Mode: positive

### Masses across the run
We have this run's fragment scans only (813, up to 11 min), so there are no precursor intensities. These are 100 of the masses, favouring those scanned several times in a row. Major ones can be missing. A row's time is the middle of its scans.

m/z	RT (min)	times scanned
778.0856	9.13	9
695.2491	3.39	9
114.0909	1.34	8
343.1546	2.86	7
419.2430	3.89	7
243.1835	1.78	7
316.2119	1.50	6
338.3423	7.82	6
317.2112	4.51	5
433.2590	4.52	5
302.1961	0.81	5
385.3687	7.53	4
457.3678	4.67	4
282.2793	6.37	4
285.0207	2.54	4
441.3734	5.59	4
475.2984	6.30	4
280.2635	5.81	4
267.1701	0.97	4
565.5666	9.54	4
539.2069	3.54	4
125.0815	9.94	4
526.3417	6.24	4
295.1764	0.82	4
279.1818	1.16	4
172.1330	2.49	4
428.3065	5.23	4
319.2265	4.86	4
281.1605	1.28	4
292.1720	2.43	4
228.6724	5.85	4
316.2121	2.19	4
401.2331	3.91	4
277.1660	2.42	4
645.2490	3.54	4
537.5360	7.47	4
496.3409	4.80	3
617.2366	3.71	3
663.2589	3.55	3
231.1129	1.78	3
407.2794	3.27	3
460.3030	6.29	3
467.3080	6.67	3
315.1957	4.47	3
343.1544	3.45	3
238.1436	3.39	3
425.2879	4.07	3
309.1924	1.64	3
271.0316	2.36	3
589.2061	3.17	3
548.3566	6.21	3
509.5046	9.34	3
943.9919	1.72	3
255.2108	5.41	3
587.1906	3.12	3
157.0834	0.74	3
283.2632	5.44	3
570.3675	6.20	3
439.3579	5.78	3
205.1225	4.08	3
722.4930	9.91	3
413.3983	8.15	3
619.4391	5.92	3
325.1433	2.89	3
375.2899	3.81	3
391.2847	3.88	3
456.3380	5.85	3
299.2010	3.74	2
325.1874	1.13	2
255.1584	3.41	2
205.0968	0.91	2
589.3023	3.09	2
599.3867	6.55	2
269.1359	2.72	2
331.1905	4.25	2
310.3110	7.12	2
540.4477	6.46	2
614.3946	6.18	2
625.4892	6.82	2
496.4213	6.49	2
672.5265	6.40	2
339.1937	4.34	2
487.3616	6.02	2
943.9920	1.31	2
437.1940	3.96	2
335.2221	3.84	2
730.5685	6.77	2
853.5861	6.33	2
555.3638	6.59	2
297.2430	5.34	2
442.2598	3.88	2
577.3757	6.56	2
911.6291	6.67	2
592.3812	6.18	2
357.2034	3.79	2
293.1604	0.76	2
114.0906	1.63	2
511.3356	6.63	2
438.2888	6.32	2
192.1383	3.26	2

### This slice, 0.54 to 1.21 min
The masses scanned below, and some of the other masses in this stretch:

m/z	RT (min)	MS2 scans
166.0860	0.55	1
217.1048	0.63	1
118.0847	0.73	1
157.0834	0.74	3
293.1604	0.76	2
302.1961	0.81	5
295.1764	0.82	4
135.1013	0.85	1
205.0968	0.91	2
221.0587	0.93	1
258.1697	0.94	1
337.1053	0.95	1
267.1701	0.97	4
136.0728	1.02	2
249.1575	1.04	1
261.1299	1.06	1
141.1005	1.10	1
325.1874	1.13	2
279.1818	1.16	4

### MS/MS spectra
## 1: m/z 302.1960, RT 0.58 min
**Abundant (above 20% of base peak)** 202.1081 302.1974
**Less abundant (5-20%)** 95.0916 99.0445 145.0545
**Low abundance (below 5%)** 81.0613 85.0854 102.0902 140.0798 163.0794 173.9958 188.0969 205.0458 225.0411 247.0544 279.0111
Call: Best ion formula, uncertain: C15H28NO5+. This scan alone may not settle the call.

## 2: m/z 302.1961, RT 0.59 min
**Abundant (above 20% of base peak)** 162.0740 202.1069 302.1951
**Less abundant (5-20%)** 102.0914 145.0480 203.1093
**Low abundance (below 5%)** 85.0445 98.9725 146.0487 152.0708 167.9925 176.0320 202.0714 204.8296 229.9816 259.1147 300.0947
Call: Best ion formula, uncertain: C15H28NO5+. This scan alone may not settle the call.

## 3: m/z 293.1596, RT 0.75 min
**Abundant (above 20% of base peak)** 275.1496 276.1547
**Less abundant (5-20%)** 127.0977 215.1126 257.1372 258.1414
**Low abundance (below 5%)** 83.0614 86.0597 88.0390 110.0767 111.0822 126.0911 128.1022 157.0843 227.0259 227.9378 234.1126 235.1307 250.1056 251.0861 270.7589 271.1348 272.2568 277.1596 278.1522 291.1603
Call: Tentative formulas, best first: C13H25O7+ 0.45; C14H21N4O3+ 0.09. Neutral losses: H2O to 275.1496. Small ions: 127.0977 C5H11N4+.

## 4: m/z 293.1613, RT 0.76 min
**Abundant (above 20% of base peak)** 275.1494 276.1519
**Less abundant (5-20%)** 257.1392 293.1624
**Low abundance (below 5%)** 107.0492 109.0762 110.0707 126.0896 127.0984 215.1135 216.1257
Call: Tentative formulas, best first: C14H21N4O3+ 0.77. If right, neutral C14H20N4O3, [M+H]+. Assuming C14H21N4O3+: peaks explained: 275.1494 C14H19N4O2+, 257.1392 C14H17N4O+, 110.0707 C5H8N3+.

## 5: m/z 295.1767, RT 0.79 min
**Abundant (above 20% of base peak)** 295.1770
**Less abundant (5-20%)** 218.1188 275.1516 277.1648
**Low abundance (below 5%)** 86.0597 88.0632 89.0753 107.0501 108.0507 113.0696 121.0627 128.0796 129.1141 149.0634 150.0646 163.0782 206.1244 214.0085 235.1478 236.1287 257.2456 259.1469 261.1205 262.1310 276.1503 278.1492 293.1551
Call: Neutral losses: NH3 to 278.1492. Small ions: 86.0597 C4H8NO+.

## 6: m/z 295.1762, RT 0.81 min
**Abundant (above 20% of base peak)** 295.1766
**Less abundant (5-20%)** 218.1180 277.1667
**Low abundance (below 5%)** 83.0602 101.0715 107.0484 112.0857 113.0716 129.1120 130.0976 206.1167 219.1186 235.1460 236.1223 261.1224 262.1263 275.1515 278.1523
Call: Best ion formula, uncertain: C14H23N4O3+. Estimated probability 0.78.
Ranked candidates for C14H22N4O3 [M+H]+: N=C(N)NCC(O)CCNC(=O)CCc1ccc(O)cc1 (in silico), p=5% | N=C(N)NCCC(O)CNC(=O)CCc1ccc(O)cc1 (in silico), p=5% | not listed, p=90%
Peaks: m/z 83.0602 C4H7N2+ | m/z 101.0715 C4H9N2O+ | m/z 107.0484 C7H7O+ | m/z 113.0716 C5H9N2O+ | m/z 130.0976 C5H12N3O+ | m/z 206.1167 C12H16NO2+ | m/z 218.1180 C13H16NO2+ | m/z 277.1667 C14H21N4O2+ | m/z 295.1766 C14H23N4O3+ (precursor)

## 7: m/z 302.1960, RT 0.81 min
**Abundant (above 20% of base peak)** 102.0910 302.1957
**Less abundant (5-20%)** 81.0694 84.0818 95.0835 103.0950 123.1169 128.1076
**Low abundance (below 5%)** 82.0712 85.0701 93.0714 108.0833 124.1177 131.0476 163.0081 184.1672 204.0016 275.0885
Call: Best ion formula, uncertain: C15H28NO5+. This scan alone may not settle the call. Estimated probability 0.79.
Peaks: m/z 81.0694 C6H9+ | m/z 102.0910 C5H12NO+ | m/z 123.1169 C9H15+ | m/z 128.1076 C7H14NO+ | m/z 302.1957 C15H28NO5+ (precursor)

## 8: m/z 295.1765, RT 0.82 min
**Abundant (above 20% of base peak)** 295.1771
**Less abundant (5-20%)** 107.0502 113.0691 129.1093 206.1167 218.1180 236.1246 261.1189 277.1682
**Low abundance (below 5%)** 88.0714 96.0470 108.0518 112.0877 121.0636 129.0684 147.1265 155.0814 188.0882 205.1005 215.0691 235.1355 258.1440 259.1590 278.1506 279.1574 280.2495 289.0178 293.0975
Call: Best ion formula, uncertain: C14H23N4O3+. This scan alone may not settle the call.

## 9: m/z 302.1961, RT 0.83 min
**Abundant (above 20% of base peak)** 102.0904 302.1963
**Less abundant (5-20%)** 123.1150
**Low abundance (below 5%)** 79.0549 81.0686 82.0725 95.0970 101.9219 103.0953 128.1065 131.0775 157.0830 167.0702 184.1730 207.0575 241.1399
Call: Best ion formula, uncertain: C15H28NO5+. This scan alone may not settle the call. Estimated probability 0.81.
Ranked candidates for C15H27NO5 [M+H]+: CC1(C)CC(OC(=O)CCC(=O)O)CC(C)(C)N1CCO, p=15% | CCON1C(C)(C)CC(OC(=O)CCC(=O)O)CC1(C)C, p=4% | not listed, p=81%
Peaks: m/z 102.0904 C5H12NO+ | m/z 128.1065 C7H14NO+ | m/z 302.1963 C15H28NO5+ (precursor)

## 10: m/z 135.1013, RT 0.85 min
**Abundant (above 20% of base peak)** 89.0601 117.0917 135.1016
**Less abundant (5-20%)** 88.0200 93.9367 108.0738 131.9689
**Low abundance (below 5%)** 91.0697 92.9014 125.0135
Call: Likely formula C6H14O3 ([M+H]+, ion C6H15O3+). Estimated probability 0.98.
Ranked candidates for C6H14O3 [M+H]+: 2-(2-Ethoxyethoxy)ethanol, CCOCCOCCO, p=29% | not listed, p=71%
Peaks: m/z 89.0601 C4H9O2+ | m/z 117.0917 C6H13O2+ | m/z 135.1016 C6H15O3+ (precursor)

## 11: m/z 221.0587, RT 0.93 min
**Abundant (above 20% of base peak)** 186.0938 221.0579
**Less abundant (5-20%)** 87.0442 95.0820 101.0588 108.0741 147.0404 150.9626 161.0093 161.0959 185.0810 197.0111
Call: Composition C10H10ClN4+; not identified further. This scan alone may not settle the call.

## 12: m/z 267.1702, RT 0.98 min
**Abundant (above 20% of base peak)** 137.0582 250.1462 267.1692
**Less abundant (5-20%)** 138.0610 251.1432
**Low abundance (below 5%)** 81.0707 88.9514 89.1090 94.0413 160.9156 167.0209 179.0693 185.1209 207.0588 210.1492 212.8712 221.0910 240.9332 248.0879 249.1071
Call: Best ion formula, uncertain: C14H23N2O3+. This scan alone may not settle the call.

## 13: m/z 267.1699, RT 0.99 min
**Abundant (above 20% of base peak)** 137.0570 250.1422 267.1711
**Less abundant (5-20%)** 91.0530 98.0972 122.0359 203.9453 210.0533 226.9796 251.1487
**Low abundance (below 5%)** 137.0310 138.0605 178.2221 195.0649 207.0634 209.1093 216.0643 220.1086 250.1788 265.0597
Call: Best ion formula, uncertain: C14H23N2O3+. This scan alone may not settle the call.

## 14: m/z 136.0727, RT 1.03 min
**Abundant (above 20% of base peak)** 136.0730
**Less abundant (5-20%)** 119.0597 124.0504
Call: Best ion formula, uncertain: C6H11NNaO+. This ion alone may not settle the call.

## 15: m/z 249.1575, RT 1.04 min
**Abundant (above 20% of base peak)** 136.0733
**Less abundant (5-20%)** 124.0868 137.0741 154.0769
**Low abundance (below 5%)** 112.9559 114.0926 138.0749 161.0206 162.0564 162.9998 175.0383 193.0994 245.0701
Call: Best ion formula, uncertain: C12H22N2NaO2+. This ion alone may not settle the call. Estimated probability 0.74.
Peaks: m/z 136.0733 C6H11NNaO+

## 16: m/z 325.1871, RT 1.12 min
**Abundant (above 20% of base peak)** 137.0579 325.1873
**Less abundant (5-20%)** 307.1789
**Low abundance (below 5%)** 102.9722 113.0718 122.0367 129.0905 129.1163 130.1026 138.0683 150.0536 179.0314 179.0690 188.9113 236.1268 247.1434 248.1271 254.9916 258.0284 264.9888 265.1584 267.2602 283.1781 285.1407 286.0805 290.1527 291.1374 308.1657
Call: Tentative formulas, best first: C15H25N4O4+ 0.39.

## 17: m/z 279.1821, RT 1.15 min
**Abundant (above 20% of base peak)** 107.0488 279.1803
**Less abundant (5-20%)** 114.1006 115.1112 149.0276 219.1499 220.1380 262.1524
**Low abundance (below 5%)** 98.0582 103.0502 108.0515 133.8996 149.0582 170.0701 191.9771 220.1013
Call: Likely formula C14H22N4O2 ([M+H]+, ion C14H23N4O2+). This scan alone may not settle the call. Estimated probability 0.86.
Ranked candidates for C14H22N4O2 [M+H]+: N=C(N)NCCCCNC(=O)CCc1ccc(O)cc1 (in silico), p=16% | not listed, p=84%
Peaks: m/z 103.0502 C3H7N2O2+ | m/z 107.0488 C7H7O+ | m/z 115.1112 C7H15O+ | m/z 219.1499 C13H19N2O+ | m/z 279.1803 C14H23N4O2+ (precursor)

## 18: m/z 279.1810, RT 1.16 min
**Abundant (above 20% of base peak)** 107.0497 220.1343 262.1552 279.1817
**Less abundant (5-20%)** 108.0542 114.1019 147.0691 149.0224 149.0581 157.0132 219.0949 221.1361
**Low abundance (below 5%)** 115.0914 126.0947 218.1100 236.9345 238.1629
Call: Likely formula C14H22N4O2 ([M+H]+, ion C14H23N4O2+). This scan alone may not settle the call. Estimated probability 0.87.
Ranked candidates for C14H22N4O2 [M+H]+: N=C(N)NCCCCNC(=O)CCc1ccc(O)cc1 (in silico), p=16% | not listed, p=84%
Peaks: m/z 107.0497 C7H7O+ | m/z 114.1019 C5H12N3+ | m/z 149.0581 C7H7N3O+• | m/z 262.1552 C14H20N3O2+ | m/z 279.1817 C14H23N4O2+ (precursor)

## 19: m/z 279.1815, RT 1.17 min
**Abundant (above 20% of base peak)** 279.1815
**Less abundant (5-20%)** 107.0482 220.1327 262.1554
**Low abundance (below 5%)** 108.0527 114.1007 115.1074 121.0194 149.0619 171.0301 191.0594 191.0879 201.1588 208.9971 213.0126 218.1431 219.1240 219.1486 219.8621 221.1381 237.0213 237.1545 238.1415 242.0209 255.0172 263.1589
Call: Tentative formulas, best first: C14H23N4O2+ 0.88. If right, neutral C14H22N4O2, [M+H]+. Assuming C14H23N4O2+: assigned product ions: 262.1554 C14H20N3O2+, 220.1327 C13H18NO2+, 219.1486 C13H19N2O+, 219.1240 C11H15N4O+, 201.1588 C10H21N2O2+, 107.0482 C7H7O+. Neutral losses: NH3 to 262.1554.

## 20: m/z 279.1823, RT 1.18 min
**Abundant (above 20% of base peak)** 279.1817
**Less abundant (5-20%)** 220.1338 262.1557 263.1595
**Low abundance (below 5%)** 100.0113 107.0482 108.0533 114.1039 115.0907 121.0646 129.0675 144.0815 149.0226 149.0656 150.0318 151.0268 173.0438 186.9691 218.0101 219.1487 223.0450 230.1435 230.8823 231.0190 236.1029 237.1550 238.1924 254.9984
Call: Neutral losses: NH3 to 262.1557.

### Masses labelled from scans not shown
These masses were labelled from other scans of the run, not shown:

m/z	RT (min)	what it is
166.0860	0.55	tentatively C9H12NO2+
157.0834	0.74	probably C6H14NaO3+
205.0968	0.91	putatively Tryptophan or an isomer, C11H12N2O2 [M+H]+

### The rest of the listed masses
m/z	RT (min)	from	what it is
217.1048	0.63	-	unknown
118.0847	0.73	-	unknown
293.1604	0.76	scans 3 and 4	unknown
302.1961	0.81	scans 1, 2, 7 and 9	tentatively C15H28NO5+
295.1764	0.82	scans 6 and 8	tentatively C14H23N4O3+
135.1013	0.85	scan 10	probably C6H14O3 [M+H]+
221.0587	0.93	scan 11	probably C10H10ClN4+
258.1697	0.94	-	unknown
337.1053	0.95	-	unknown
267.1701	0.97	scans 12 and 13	tentatively C14H23N2O3+
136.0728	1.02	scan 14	tentatively C6H11NNaO+
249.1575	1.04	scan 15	tentatively C12H22N2NaO2+
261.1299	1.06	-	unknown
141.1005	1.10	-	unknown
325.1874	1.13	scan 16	unknown
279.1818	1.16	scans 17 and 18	probably C14H22N4O2 [M+H]+